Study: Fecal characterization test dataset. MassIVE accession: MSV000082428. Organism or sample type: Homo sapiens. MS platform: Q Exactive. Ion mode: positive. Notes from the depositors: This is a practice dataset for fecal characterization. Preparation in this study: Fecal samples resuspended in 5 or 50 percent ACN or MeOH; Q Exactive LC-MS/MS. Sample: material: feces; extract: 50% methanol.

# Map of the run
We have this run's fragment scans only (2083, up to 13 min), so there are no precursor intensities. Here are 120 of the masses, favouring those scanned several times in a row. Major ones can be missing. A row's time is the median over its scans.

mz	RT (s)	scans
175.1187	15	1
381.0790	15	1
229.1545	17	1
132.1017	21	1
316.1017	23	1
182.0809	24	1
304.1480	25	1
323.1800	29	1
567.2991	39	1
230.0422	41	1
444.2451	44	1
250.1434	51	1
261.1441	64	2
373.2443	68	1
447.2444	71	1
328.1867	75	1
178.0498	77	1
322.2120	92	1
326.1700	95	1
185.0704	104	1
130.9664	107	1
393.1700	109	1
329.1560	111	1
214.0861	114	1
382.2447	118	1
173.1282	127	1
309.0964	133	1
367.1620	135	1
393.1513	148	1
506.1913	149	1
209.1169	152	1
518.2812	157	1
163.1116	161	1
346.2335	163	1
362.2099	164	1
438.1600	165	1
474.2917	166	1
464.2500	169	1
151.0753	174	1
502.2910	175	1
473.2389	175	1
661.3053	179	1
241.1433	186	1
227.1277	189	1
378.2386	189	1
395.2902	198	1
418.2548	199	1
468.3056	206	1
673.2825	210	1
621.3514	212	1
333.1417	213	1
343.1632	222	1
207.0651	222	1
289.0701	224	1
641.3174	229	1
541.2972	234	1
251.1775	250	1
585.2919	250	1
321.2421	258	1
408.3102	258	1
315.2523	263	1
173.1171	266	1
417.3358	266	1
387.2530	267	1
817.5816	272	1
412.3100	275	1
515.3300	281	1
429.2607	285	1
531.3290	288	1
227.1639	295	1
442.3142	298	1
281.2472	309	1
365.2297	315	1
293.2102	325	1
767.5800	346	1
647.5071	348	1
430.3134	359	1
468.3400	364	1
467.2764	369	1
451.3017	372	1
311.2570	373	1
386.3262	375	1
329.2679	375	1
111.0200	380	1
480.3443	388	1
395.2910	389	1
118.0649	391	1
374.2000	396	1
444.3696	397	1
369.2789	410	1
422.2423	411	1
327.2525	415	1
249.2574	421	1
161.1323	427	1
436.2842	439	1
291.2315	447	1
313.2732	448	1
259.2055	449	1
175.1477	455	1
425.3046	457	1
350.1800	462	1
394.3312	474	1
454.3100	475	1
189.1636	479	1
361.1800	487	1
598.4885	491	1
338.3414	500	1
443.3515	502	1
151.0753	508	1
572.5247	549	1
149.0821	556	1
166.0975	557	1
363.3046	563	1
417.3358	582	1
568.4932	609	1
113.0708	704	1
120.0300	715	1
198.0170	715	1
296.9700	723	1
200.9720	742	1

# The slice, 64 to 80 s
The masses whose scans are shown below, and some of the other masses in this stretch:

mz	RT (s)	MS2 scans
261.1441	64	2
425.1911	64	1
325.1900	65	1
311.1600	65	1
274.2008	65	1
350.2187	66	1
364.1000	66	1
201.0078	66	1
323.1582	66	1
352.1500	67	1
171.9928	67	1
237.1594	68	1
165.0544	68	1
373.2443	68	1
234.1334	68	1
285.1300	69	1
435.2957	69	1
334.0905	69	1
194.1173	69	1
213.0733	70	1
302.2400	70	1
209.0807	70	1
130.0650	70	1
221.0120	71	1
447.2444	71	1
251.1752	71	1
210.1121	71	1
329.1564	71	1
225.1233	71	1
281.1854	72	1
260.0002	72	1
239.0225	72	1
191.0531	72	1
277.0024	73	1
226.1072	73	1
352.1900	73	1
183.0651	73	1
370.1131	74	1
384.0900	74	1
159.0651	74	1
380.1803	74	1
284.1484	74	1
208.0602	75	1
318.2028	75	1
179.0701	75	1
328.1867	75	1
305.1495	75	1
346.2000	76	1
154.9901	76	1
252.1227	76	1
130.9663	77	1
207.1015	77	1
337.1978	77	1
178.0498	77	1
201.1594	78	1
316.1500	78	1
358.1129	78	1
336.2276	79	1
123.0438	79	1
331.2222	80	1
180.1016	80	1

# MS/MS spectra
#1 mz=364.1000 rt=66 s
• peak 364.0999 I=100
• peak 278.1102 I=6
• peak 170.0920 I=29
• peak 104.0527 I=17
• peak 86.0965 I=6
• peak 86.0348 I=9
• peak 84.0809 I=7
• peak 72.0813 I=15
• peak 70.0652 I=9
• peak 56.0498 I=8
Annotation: By mass alone: 170.0920 C7H12N3O2+, 86.0965 C5H12N+, 84.0809 C5H10N+, 72.0813 C4H10N+, 70.0652 C4H8N+, 56.0498 C3H6N+. Often a marker: 86.0965 (leucine or isoleucine immonium), 84.0809 (lysine or pipecolate immonium), 70.0652 (proline immonium); isomers are possible.

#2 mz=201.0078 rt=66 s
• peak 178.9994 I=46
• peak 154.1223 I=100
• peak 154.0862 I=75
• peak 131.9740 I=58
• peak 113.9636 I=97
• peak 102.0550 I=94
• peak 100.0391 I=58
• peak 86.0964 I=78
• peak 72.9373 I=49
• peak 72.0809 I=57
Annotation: Likely iron adduct ion: FeC6H11NO3+. Confidence 0.94.

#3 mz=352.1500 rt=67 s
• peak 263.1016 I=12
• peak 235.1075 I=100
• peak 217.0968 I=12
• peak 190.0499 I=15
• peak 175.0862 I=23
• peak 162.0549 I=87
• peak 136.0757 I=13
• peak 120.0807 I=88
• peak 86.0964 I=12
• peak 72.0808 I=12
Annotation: Best ion formula, uncertain: C16H22N3O6+. This spectrum alone may not be enough to confirm it. Confidence 0.63.
Annotated peaks: 72.0808 = C4H10N+; 86.0964 = C5H12N+; 120.0807 = C8H10N+; 136.0757 = C8H10NO+; 162.0549 = C9H8NO2+; 175.0862 = C10H11N2O+; 190.0499 = C10H8NO3+; 217.0968 = C12H13N2O2+; 235.1075 = C12H15N2O3+; 263.1016 = C13H15N2O4+ loss of C3H7NO2
Candidates for C16H21N3O6 [M+H]+, with the chance of each: Phe-Glu-Gly, NC(Cc1ccccc1)C(=O)NC(CCC(=O)O)C(=O)NCC(=O)O 0.40; other 0.60

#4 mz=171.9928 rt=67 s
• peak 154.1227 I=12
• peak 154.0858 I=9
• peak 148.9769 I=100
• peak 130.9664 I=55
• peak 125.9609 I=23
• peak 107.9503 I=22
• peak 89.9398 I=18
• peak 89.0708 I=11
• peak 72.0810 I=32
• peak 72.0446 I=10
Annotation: Likely inorganic or metal-containing ion. Confidence 0.80.

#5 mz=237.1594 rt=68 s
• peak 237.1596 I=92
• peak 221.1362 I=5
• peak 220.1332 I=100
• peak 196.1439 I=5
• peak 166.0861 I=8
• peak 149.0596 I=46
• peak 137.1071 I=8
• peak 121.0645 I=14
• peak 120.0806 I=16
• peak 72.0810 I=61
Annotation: Ion C13H21N2O2+, likely [M+H]+ of C13H20N2O2; structure open. Confidence 0.97. Class: Benzene and substituted derivatives.
Annotated peaks: 72.0810 = C4H10N+; 120.0806 = C8H10N+; 121.0645 = C8H9O+; 137.1071 = C8H13N2+; 149.0596 = C9H9O2+ loss of C4H12N2; 166.0861 = C9H12NO2+ loss of C4H9N; 220.1332 = C13H18NO2+ loss of NH3; 237.1596 = C13H21N2O2+ (precursor)
Candidates for C13H20N2O2 [M+H]+, with the chance of each: N-(4-aminobutyl)-3-(2-hydroxyphenyl)propanamide, NCCCCNC(=O)CCc1ccccc1O 0.10; N-(4-aminobutyl)-3-(4-hydroxyphenyl)propanimidic acid, NCCCCNC(=O)CCc1ccc(O)cc1 0.08; NCCCCNC(=O)CCc1cccc(O)c1 (in silico) 0.03; other 0.79

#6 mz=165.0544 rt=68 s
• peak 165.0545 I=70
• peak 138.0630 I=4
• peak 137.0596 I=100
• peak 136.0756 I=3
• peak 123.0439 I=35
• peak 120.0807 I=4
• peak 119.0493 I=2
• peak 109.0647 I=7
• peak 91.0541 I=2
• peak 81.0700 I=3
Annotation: The ion is C9H9O3+. Confidence 1.00.
Annotated peaks: 109.0647 = C7H9O+ loss of C2O2; 123.0439 = C7H7O2+ loss of C2H2O; 137.0596 = C8H9O2+ loss of CO; 165.0545 = C9H9O3+ (precursor)

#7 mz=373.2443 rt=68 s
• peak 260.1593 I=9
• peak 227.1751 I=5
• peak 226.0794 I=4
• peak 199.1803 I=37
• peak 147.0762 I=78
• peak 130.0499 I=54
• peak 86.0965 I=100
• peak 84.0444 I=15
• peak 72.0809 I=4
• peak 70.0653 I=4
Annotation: [M+H]+ of C17H32N4O5; a weak lead is Ile-Ile-Gln, CCC(C)C(N)C(=O)NC(C(=O)NC(CCC(N)=O)C(=O)O)C(C)CC or something close to it. Confidence 0.52.
Annotated peaks: 70.0653 = C4H8N+; 84.0444 = C4H6NO+; 86.0965 = C5H12N+; 130.0499 = C5H8NO3+; 147.0762 = C5H11N2O3+; 199.1803 = C11H23N2O+; 227.1751 = C12H23N2O2+
Candidates for C17H32N4O5 [M+H]+, with the chance of each: Ile-Ile-Gln, CCC(C)C(N)C(=O)NC(C(=O)NC(CCC(N)=O)C(=O)O)C(C)CC 0.12; Ile-Leu-Gln, CCC(C)C(N)C(=O)NC(CC(C)C)C(=O)NC(CCC(N)=O)C(=O)O 0.04; Leu-Leu-Gln, CC(C)CC(N)C(=O)NC(CC(C)C)C(=O)NC(CCC(N)=O)C(=O)O 0.03; other 0.81

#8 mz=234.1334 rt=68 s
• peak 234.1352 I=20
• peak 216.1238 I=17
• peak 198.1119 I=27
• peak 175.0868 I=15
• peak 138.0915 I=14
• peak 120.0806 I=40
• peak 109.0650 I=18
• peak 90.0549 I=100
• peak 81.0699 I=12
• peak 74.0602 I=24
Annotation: Ion C10H20NO5+, likely [M+H]+ of C10H19NO5; structure open. Confidence 0.94.
Annotated peaks: 74.0602 = C3H8NO+; 81.0699 = C6H9+; 90.0549 = C3H8NO2+; 109.0650 = C7H9O+; 120.0806 = C8H10N+; 138.0915 = C8H12NO+; 198.1119 = C10H16NO3+ loss of 2 H2O; 216.1238 = C10H18NO4+ loss of H2O; 234.1352 = C10H20NO5+ (precursor)
Candidates for C10H19NO5 [M+H]+, with the chance of each: CC(O)C(C)(C)C(O)C(=O)NCCC(=O)O 0.20; CCC(C)(CO)C(O)C(=O)NCCC(=O)O (in silico) 0.10; CC(C)(CCO)C(O)C(=O)NCCC(=O)O 0.03; other 0.67

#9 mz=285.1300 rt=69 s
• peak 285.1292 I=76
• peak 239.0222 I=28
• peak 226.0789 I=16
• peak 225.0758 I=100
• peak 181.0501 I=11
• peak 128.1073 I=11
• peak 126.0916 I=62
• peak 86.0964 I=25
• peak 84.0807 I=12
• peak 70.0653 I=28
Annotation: By mass alone: 84.0807 C5H10N+, 70.0653 C4H8N+. Often a marker: 70.0653 (proline immonium); isomers are possible.

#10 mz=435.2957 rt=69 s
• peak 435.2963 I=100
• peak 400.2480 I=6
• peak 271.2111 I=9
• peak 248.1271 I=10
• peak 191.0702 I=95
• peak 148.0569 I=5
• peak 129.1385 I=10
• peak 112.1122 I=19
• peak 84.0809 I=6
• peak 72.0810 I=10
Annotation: Tentative formulas, best first: C23H39N4O4+, score 0.26. By mass alone: 129.1385 C7H17N2+, 112.1122 C7H14N+, 84.0809 C5H10N+, 72.0810 C4H10N+.

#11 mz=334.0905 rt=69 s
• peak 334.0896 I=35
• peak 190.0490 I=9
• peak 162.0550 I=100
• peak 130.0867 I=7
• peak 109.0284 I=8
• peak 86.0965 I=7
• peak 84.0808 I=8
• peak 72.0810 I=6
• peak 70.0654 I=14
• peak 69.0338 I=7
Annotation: Tentative formulas, best first: C16H16NO7+, score 0.14. By mass alone: 130.0867 C6H12NO2+, 109.0284 C6H5O2+, 86.0965 C5H12N+, 84.0808 C5H10N+, 72.0810 C4H10N+, 70.0654 C4H8N+, 69.0338 C4H5O+.

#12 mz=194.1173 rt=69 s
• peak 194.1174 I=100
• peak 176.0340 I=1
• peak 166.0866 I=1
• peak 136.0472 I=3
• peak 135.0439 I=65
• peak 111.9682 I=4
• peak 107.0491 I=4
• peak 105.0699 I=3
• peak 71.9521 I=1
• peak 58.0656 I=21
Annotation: [M]+ of C11H16NO2; a weak lead is (4-carboxyphenyl)methyl-trimethylazanium, C[N+](C)(C)Cc1ccc(C(=O)O)cc1 or something close to it. Confidence 0.52.
Annotated peaks: 58.0656 = C3H8N+; 105.0699 = C8H9+ loss of C3H7NO2; 107.0491 = C7H7O+ loss of C4H9NO; 135.0439 = C8H7O2+ loss of C3H9N; 194.1174 = C11H16NO2+ (precursor)
Candidates for C11H16NO2 [M]+, with the chance of each: (4-carboxyphenyl)methyl-trimethylazanium, C[N+](C)(C)Cc1ccc(C(=O)O)cc1 0.35; (3-carboxyphenyl)methyl-trimethylazanium, C[N+](C)(C)Cc1cccc(C(=O)O)c1 0.06; other 0.59

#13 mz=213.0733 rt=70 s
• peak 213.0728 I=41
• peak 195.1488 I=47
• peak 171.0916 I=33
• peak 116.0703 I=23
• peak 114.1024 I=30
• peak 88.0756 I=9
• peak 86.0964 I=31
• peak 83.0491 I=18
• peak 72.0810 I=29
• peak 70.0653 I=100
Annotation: By mass alone: 83.0491 C5H7O+, 70.0653 C4H8N+. Often a marker: 70.0653 (proline immonium); isomers are possible.

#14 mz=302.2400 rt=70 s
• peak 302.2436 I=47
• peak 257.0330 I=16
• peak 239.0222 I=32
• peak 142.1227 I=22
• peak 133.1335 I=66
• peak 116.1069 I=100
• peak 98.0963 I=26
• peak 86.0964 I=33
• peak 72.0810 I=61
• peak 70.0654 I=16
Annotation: By mass alone: 133.1335 C6H17N2O+, 98.0963 C6H12N+, 86.0964 C5H12N+, 72.0810 C4H10N+, 70.0654 C4H8N+. Often a marker: 86.0964 (leucine or isoleucine immonium), 70.0654 (proline immonium); isomers are possible.

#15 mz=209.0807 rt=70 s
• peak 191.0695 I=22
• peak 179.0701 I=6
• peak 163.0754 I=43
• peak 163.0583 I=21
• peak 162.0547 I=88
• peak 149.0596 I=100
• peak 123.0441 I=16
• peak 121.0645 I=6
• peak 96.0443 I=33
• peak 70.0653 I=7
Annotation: The ion is C11H13O4+. Confidence 0.92.
Annotated peaks: 121.0645 = C8H9O+ loss of C3H4O3; 123.0441 = C7H7O2+ loss of C4H6O2; 149.0596 = C9H9O2+ loss of C2H4O2; 163.0754 = C10H11O2+ loss of CH2O2; 179.0701 = C10H11O3+ loss of CH2O; 191.0695 = C11H11O3+ loss of H2O
Candidates for C11H12O4 [M+H]+, with the chance of each: 5-(3,4-Dihydroxybenzyl)-4,5-dihydrofuran-2(3H)-one, O=C1CCC(Cc2ccc(O)c(O)c2)O1 0.24; 5-(3',5'-dihydroxyphenyl)-gamma-valerolactone, O=C1CCC(Cc2cc(O)cc(O)c2)O1 0.08; other 0.68

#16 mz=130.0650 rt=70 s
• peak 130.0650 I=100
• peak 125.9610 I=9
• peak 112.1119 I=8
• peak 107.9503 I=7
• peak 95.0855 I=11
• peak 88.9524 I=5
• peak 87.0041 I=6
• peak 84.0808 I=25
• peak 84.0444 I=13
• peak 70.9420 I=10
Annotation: Best ion formula, uncertain: C9H8N+. A better scan would help confirm this.

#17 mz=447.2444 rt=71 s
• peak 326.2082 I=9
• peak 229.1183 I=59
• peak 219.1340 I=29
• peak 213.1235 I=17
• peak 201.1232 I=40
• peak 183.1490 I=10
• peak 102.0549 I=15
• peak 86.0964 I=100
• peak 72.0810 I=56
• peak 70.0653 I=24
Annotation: Ion C19H35N4O8+, likely [M+H]+ of C19H34N4O8; structure open. Confidence 0.98. Class: Polypeptides.
Annotated peaks: 70.0653 = C4H8N+; 72.0810 = C4H10N+; 86.0964 = C5H12N+; 102.0549 = C4H8NO2+; 183.1490 = C10H19N2O+; 201.1232 = C9H17N2O3+; 213.1235 = C10H17N2O3+; 219.1340 = C9H19N2O4+; 229.1183 = C10H17N2O4+; 326.2082 = C16H28N3O4+
Candidates for C19H34N4O8 [M+H]+, with the chance of each: CCC(C)C(NC(=O)C(CCC(=O)O)NC(=O)C(N)C(C)C)C(=O)NC(CO)C(=O)O (in silico) 0.16; other 0.84

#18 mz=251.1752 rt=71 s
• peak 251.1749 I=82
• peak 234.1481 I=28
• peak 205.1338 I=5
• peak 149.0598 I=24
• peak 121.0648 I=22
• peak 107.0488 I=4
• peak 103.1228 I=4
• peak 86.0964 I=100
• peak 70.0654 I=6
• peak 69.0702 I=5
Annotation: Ion C14H23N2O2+, likely [M+H]+ of C14H22N2O2; structure open. Confidence 0.95.
Annotated peaks: 69.0702 = C5H9+; 70.0654 = C4H8N+; 86.0964 = C5H12N+; 121.0648 = C8H9O+; 149.0598 = C9H9O2+; 205.1338 = C12H17N2O+ loss of C2H6O; 234.1481 = C14H20NO2+ loss of NH3; 251.1749 = C14H23N2O2+ (precursor)
Candidates for C14H22N2O2 [M+H]+, with the chance of each: NCCCCCNC(=O)CCc1ccccc1O (in silico) 0.14; NCCCCCNC(=O)CCc1ccc(O)cc1 (in silico) 0.07; other 0.79

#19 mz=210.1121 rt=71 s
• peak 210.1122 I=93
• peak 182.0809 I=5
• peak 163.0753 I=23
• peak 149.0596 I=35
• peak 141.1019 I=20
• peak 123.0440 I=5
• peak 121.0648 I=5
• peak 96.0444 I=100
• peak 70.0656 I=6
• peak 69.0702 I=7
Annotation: The ion is C11H16NO3+. Confidence 0.99.
Annotated peaks: 69.0702 = C5H9+; 70.0656 = C4H8N+; 96.0444 = C5H6NO+; 121.0648 = C8H9O+ loss of C3H7NO2; 123.0440 = C7H7O2+ loss of C4H9NO; 149.0596 = C9H9O2+ loss of C2H7NO; 163.0753 = C10H11O2+ loss of CH5NO; 182.0809 = C9H12NO3+ loss of C2H4; 210.1122 = C11H16NO3+ (precursor)

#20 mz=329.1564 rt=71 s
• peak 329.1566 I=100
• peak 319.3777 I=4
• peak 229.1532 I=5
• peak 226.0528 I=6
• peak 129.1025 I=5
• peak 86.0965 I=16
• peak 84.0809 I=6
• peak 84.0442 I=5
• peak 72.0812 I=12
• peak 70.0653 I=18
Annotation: Best ion formula, uncertain: C12H21N6O5+. This spectrum alone may not be enough to confirm it. Confidence 0.51.
Annotated peaks: 70.0653 = C4H8N+; 72.0812 = C4H10N+; 84.0442 = C4H6NO+; 84.0809 = C5H10N+; 86.0965 = C5H12N+; 129.1025 = C6H13N2O+; 329.1566 = C12H21N6O5+ (precursor)

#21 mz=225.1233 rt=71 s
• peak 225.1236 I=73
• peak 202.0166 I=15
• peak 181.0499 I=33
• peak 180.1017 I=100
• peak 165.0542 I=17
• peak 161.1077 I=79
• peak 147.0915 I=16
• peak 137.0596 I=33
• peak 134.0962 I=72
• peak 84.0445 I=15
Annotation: Ion C11H17N2O3+, likely [M+H]+ of C11H16N2O3; structure open. Confidence 0.70.
Annotated peaks: 84.0445 = C4H6NO+; 134.0962 = C9H12N+ loss of C2H5NO3; 137.0596 = C8H9O2+ loss of C3H8N2O; 147.0915 = C9H11N2+ loss of C2H6O3; 161.1077 = C10H13N2+ loss of CH2O2 + H2O; 165.0542 = C9H9O3+ loss of C2H8N2; 180.1017 = C10H14NO2+ loss of CH3NO; 225.1236 = C11H17N2O3+ (precursor)

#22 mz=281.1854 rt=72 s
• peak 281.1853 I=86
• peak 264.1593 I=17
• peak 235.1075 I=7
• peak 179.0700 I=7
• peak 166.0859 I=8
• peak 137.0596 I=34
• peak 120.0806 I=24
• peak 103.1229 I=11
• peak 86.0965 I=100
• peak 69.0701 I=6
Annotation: Ion C15H25N2O3+, likely [M+H]+ of C15H24N2O3; structure open. Confidence 0.96. Class: Phenols.
Annotated peaks: 69.0701 = C5H9+; 86.0965 = C5H12N+; 103.1229 = C5H15N2+; 120.0806 = C8H10N+; 137.0596 = C8H9O2+; 166.0859 = C9H12NO2+; 179.0700 = C10H11O3+; 264.1593 = C15H22NO3+ loss of NH3; 281.1853 = C15H25N2O3+ (precursor)
Candidates for C15H24N2O3 [M+H]+, with the chance of each: COc1cc(CCC(=O)NCCCCCN)ccc1O (in silico) 0.21; other 0.79

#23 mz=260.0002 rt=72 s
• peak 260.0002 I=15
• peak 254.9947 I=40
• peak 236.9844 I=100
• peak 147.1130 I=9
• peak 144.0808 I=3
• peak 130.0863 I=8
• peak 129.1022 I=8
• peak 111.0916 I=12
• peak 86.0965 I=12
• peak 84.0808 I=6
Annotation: No annotation.

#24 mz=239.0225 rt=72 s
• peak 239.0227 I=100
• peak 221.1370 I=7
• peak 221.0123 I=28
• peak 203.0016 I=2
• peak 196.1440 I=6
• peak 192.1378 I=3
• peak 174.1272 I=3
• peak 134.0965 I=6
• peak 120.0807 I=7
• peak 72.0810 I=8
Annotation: Losses from the precursor: H2O to 221.0123.

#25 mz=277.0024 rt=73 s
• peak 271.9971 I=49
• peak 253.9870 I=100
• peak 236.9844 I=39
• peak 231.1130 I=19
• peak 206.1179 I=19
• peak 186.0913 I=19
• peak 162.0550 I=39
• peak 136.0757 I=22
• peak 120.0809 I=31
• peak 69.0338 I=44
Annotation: By mass alone: 69.0338 C4H5O+.

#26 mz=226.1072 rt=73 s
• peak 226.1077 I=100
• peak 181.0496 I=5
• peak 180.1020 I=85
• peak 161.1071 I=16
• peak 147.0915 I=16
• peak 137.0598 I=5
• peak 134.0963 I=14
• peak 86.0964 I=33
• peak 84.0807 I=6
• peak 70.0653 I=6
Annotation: Ion C11H16NO4+, likely [M+H]+ of C11H15NO4; structure open. Confidence 0.92. Class: Carboxylic acids and derivatives.
Annotated peaks: 70.0653 = C4H8N+; 84.0807 = C5H10N+; 86.0964 = C5H12N+; 134.0963 = C9H12N+ loss of C2H4O4; 137.0598 = C8H9O2+ loss of C3H7NO2; 180.1020 = C10H14NO2+ loss of CH2O2; 181.0496 = C9H9O4+ loss of C2H7N; 226.1077 = C11H16NO4+ (precursor)

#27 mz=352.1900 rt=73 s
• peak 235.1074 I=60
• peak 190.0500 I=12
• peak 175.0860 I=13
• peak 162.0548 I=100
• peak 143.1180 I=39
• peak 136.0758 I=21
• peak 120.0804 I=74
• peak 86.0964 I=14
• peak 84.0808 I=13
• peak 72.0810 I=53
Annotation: By mass alone: 143.1180 C7H15N2O+, 136.0758 C8H10NO+, 120.0804 C8H10N+, 86.0964 C5H12N+, 84.0808 C5H10N+, 72.0810 C4H10N+. Often a marker: 136.0758 (tyrosine immonium), 120.0804 (phenylalanine immonium); isomers are possible.

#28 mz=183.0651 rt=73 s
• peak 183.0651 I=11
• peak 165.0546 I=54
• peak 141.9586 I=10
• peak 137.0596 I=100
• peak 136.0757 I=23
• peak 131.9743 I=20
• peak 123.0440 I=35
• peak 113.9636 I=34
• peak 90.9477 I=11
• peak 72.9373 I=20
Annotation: Ion C9H11O4+, likely [M+H]+ of C9H10O4; structure open. Confidence 0.93.
Annotated peaks: 123.0440 = C7H7O2+ loss of C2H4O2; 137.0596 = C8H9O2+ loss of CH2O2; 165.0546 = C9H9O3+ loss of H2O; 183.0651 = C9H11O4+ (precursor)
Candidates for C9H10O4 [M+H]+, with the chance of each: Hydroxyphenyllactic acid, O=C(O)C(O)Cc1ccc(O)cc1 0.11; 3,5-Dihydroxyphenylpropionoic acid, O=C(O)CCc1cc(O)cc(O)c1 0.08; O=C(O)CCc1ccc(O)cc1O 0.06; Dihydrocaffeic acid, O=C(O)CCc1ccc(O)c(O)c1 0.05; Dictyofuran A, Cc1cc2c(o1)CC(O)C(O)C2=O 0.04; other 0.66

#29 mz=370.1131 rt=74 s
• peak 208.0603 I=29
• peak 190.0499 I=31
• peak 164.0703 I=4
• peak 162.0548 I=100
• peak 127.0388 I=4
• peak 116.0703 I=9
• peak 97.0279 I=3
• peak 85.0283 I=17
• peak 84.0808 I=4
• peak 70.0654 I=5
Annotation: The ion is C16H20NO9+. Confidence 1.00.
Annotated peaks: 70.0654 = C4H8N+; 84.0808 = C5H10N+; 85.0283 = C4H5O2+; 116.0703 = C5H10NO2+; 162.0548 = C9H8NO2+; 164.0703 = C9H10NO2+; 190.0499 = C10H8NO3+; 208.0603 = C10H10NO4+

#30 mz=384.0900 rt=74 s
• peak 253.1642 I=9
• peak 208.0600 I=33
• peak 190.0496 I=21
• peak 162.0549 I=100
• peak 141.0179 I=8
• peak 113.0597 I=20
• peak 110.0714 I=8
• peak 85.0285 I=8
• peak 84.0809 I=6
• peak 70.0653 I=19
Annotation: Ion C16H18NO10+, likely [M+H]+ of C16H17NO10; structure open. Confidence 0.96. Class: Organooxygen compounds.
Annotated peaks: 70.0653 = C4H8N+; 84.0809 = C5H10N+; 85.0285 = C4H5O2+; 113.0597 = C6H9O2+; 141.0179 = C6H5O4+; 162.0549 = C9H8NO2+; 190.0496 = C10H8NO3+; 208.0600 = C10H10NO4+

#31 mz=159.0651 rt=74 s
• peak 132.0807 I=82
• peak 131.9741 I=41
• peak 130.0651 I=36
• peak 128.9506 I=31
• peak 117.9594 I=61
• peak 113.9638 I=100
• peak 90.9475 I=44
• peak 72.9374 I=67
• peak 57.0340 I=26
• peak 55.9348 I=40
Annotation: Best ion formula, uncertain: C7H11O4+. This spectrum alone may not be enough to confirm it. Some main peaks are unassigned, so the spectrum may be mixed.

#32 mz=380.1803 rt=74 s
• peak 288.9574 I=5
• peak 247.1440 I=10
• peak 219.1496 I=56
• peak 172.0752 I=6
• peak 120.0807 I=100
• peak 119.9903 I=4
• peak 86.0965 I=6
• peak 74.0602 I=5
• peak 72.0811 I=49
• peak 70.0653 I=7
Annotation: [M+H]+ of C18H25N3O6; a weak lead is Val-Phe-Asp, CC(C)C(N)C(=O)NC(Cc1ccccc1)C(=O)NC(CC(=O)O)C(=O)O or something close to it. Confidence 0.63. Class: Polypeptides.
Annotated peaks: 70.0653 = C4H8N+; 72.0811 = C4H10N+; 74.0602 = C3H8NO+; 86.0965 = C5H12N+; 120.0807 = C8H10N+; 172.0752 = C11H10NO+; 219.1496 = C13H19N2O+; 247.1440 = C14H19N2O2+

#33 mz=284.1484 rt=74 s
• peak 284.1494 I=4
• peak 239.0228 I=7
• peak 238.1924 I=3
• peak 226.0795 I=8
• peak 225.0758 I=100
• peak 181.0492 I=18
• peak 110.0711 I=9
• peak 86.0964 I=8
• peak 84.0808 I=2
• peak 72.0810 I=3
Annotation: Ion C14H22NO5+, likely [M]+ of C14H22NO5; structure open. Confidence 0.96.
Annotated peaks: 86.0964 = C5H12N+; 181.0492 = C9H9O4+; 225.0758 = C11H13O5+ loss of C3H9N; 284.1494 = C14H22NO5+ (precursor)
Candidates for C14H22NO5 [M]+, with the chance of each: COc1cc(C(=O)OCC[N+](C)(C)C)cc(OC)c1O (in silico) 0.21; other 0.79

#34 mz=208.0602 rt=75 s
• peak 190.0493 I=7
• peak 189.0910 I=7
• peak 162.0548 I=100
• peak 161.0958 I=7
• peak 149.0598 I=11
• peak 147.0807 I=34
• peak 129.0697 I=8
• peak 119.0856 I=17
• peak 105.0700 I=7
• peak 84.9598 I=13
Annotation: The ion is C10H10NO4+. May be an in-source fragment. Confidence 0.94.
Annotated peaks: 105.0700 = C8H9+; 149.0598 = C9H9O2+ loss of CHNO2; 162.0548 = C9H8NO2+ loss of CH2O2; 190.0493 = C10H8NO3+ loss of H2O

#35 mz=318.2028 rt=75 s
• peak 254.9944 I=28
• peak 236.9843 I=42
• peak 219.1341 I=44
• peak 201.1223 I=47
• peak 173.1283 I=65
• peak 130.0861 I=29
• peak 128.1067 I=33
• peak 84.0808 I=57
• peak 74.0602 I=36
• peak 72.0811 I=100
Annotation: Ion C14H28N3O5+, likely [M+H]+ of C14H27N3O5; structure open. Confidence 0.95.
Annotated peaks: 72.0811 = C4H10N+; 74.0602 = C3H8NO+; 84.0808 = C5H10N+; 128.1067 = C7H14NO+; 130.0861 = C6H12NO2+; 173.1283 = C8H17N2O2+; 219.1341 = C9H19N2O4+ loss of C5H9NO
Candidates for C14H27N3O5 [M+H]+, with the chance of each: Val-Thr-Val, CC(C)C(N)C(=O)NC(C(=O)NC(C(=O)O)C(C)C)C(C)O 0.49; other 0.51

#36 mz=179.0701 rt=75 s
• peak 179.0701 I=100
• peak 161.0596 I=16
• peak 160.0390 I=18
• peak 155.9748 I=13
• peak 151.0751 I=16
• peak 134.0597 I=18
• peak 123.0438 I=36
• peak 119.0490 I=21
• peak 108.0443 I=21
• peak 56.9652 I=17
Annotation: Ion C10H11O3+, likely [M+H]+ of C10H10O3; structure open. Confidence 0.72.
Annotated peaks: 119.0490 = C8H7O+ loss of C2H4O2; 123.0438 = C7H7O2+ loss of C3H4O; 151.0751 = C9H11O2+ loss of CO; 161.0596 = C10H9O2+ loss of H2O; 179.0701 = C10H11O3+ (precursor)
Candidates, with the chance of each: Coniferyl aldehyde, COc1cc(C=CC=O)ccc1O as [M+H]+ 0.07; 3-(3-hydroxy-4-methoxyphenyl)prop-2-enal, COc1ccc(C=CC=O)cc1O as [M+H]+ 0.04; 3-(3,4-dihydroxyphenyl)-2-methylpropanoic acid, CC(Cc1ccc(O)c(O)c1)C(=O)O as [M+H-H2O]+ 0.03; other 0.86

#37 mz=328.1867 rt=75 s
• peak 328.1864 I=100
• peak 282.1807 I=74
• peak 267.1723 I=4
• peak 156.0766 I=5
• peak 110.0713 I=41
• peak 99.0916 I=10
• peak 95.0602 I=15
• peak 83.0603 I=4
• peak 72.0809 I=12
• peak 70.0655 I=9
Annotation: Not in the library, but it fragments like a known compound (CCCCCCCCC(=O)NC(Cc1c[nH]cn1)C(=O)O) offset by +31.9898 = +O2. Formula C15H25N3O5, [M+H]+. The link is tentative.
Annotated peaks: 70.0655 = C4H8N+; 72.0809 = C4H10N+; 83.0603 = C4H7N2+; 95.0602 = C5H7N2+; 110.0713 = C5H8N3+; 156.0766 = C6H10N3O2+; 282.1807 = C14H24N3O3+ loss of CH2O2; 328.1864 = C15H26N3O5+ (precursor)

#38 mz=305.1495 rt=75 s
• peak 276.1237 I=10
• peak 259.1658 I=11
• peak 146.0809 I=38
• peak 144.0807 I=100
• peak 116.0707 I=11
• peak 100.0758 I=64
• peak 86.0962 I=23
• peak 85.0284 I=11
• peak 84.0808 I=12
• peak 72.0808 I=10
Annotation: Best ion formula, uncertain: C16H21N2O4+. This ion alone may not settle the call. Confidence 0.82.
Annotated peaks: 72.0808 = C4H10N+; 84.0808 = C5H10N+; 85.0284 = C4H5O2+; 86.0962 = C5H12N+; 100.0758 = C5H10NO+; 116.0707 = C5H10NO2+; 144.0807 = C10H10N+; 146.0809 = C6H12NO3+; 276.1237 = C15H18NO4+ loss of CH3N

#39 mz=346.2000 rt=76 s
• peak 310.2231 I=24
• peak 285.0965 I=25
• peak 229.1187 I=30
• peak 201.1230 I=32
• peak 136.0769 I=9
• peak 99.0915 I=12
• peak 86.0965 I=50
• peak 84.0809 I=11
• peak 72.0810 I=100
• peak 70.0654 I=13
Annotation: Losses from the precursor: HCl to 310.2231. By mass alone: 99.0915 C5H11N2+, 86.0965 C5H12N+, 84.0809 C5H10N+, 72.0810 C4H10N+, 70.0654 C4H8N+. Often a marker: 86.0965 (leucine or isoleucine immonium); isomers are possible.

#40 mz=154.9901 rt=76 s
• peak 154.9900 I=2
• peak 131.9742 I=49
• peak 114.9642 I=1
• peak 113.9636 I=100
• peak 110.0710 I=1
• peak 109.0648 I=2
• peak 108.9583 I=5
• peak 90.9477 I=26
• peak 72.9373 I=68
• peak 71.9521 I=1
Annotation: Likely inorganic or metal-containing ion. Confidence 0.80.

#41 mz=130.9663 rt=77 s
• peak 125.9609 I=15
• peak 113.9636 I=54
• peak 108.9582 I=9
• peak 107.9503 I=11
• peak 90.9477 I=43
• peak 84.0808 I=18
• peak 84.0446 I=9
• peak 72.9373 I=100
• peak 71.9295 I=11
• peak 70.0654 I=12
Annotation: Likely iron adduct ion: FeC2H5NO2+. Confidence 0.97.

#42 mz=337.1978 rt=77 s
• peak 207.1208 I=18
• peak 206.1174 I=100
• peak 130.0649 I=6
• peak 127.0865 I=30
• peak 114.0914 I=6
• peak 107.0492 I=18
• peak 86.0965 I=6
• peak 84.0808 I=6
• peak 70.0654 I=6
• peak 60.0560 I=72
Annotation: Tentative formulas, best first: C15H25N6O3+, score 0.18. By mass alone: 130.0649 C9H8N+, 127.0865 C6H11N2O+, 114.0914 C6H12NO+, 107.0492 C7H7O+, 86.0965 C5H12N+, 84.0808 C5H10N+, 70.0654 C4H8N+.

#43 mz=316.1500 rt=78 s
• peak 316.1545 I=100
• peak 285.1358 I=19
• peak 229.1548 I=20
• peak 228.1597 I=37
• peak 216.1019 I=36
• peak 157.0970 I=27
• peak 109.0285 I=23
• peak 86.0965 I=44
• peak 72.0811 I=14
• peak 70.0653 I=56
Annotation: Tentative formulas, best first: C13H22N3O6+, score 0.39. By mass alone: 157.0970 C7H13N2O2+, 109.0285 C6H5O2+, 86.0965 C5H12N+, 72.0811 C4H10N+, 70.0653 C4H8N+. Often a marker: 86.0965 (leucine or isoleucine immonium), 70.0653 (proline immonium); isomers are possible.

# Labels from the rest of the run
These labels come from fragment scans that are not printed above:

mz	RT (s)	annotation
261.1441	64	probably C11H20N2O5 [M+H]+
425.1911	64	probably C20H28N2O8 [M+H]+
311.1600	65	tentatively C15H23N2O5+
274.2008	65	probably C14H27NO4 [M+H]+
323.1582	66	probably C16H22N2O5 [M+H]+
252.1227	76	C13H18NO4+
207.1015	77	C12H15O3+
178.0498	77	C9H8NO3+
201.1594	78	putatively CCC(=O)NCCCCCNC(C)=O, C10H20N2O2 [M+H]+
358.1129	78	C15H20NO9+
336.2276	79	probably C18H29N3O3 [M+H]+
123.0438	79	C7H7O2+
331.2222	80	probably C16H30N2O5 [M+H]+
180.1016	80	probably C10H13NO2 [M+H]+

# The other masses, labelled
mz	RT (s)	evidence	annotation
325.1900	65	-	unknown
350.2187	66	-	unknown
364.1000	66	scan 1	unknown
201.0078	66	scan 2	probably an iron adduct ion
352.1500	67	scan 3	tentatively C16H22N3O6+
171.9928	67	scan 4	probably an inorganic or metal-containing ion
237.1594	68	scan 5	probably C13H20N2O2 [M+H]+
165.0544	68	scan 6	C9H9O3+
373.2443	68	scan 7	tentatively Ile-Ile-Gln or an isomer, C17H32N4O5 [M+H]+
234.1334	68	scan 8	probably C10H19NO5 [M+H]+
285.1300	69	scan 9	unknown
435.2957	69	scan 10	unknown
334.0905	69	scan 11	unknown
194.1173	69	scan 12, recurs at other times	tentatively (4-carboxyphenyl)methyl-trimethylazanium or an isomer, C11H16NO2 [M]+, usually a lab contaminant (perhaps background, or a peak's tail)
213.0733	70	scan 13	unknown
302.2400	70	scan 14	unknown
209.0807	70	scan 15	C11H13O4+
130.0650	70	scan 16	tentatively C9H8N+
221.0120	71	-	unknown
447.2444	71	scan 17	probably C19H34N4O8 [M+H]+
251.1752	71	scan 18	probably C14H22N2O2 [M+H]+
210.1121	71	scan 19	C11H16NO3+
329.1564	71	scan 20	tentatively C12H21N6O5+
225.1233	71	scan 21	probably C11H16N2O3 [M+H]+
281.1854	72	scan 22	probably C15H24N2O3 [M+H]+
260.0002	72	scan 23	unknown
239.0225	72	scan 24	unknown
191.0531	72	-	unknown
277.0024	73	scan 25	unknown
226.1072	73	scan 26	probably C11H15NO4 [M+H]+
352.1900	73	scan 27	unknown
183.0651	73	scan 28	probably C9H10O4 [M+H]+
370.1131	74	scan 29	C16H20NO9+
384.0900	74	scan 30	probably C16H17NO10 [M+H]+
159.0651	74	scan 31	tentatively C7H11O4+ (the spectrum may be mixed)
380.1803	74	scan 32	tentatively Val-Phe-Asp or an isomer, C18H25N3O6 [M+H]+
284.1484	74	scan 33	probably C14H22NO5 [M]+
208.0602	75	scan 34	C10H10NO4+
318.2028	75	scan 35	probably C14H27N3O5 [M+H]+
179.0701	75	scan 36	probably C10H10O3 [M+H]+
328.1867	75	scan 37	probably C15H25N3O5 [M+H]+
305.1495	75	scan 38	tentatively C16H21N2O4+
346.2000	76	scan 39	unknown
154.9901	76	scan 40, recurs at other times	probably an inorganic or metal-containing ion (perhaps background, or a peak's tail)
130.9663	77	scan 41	probably an iron adduct ion
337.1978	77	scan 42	unknown
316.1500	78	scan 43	unknown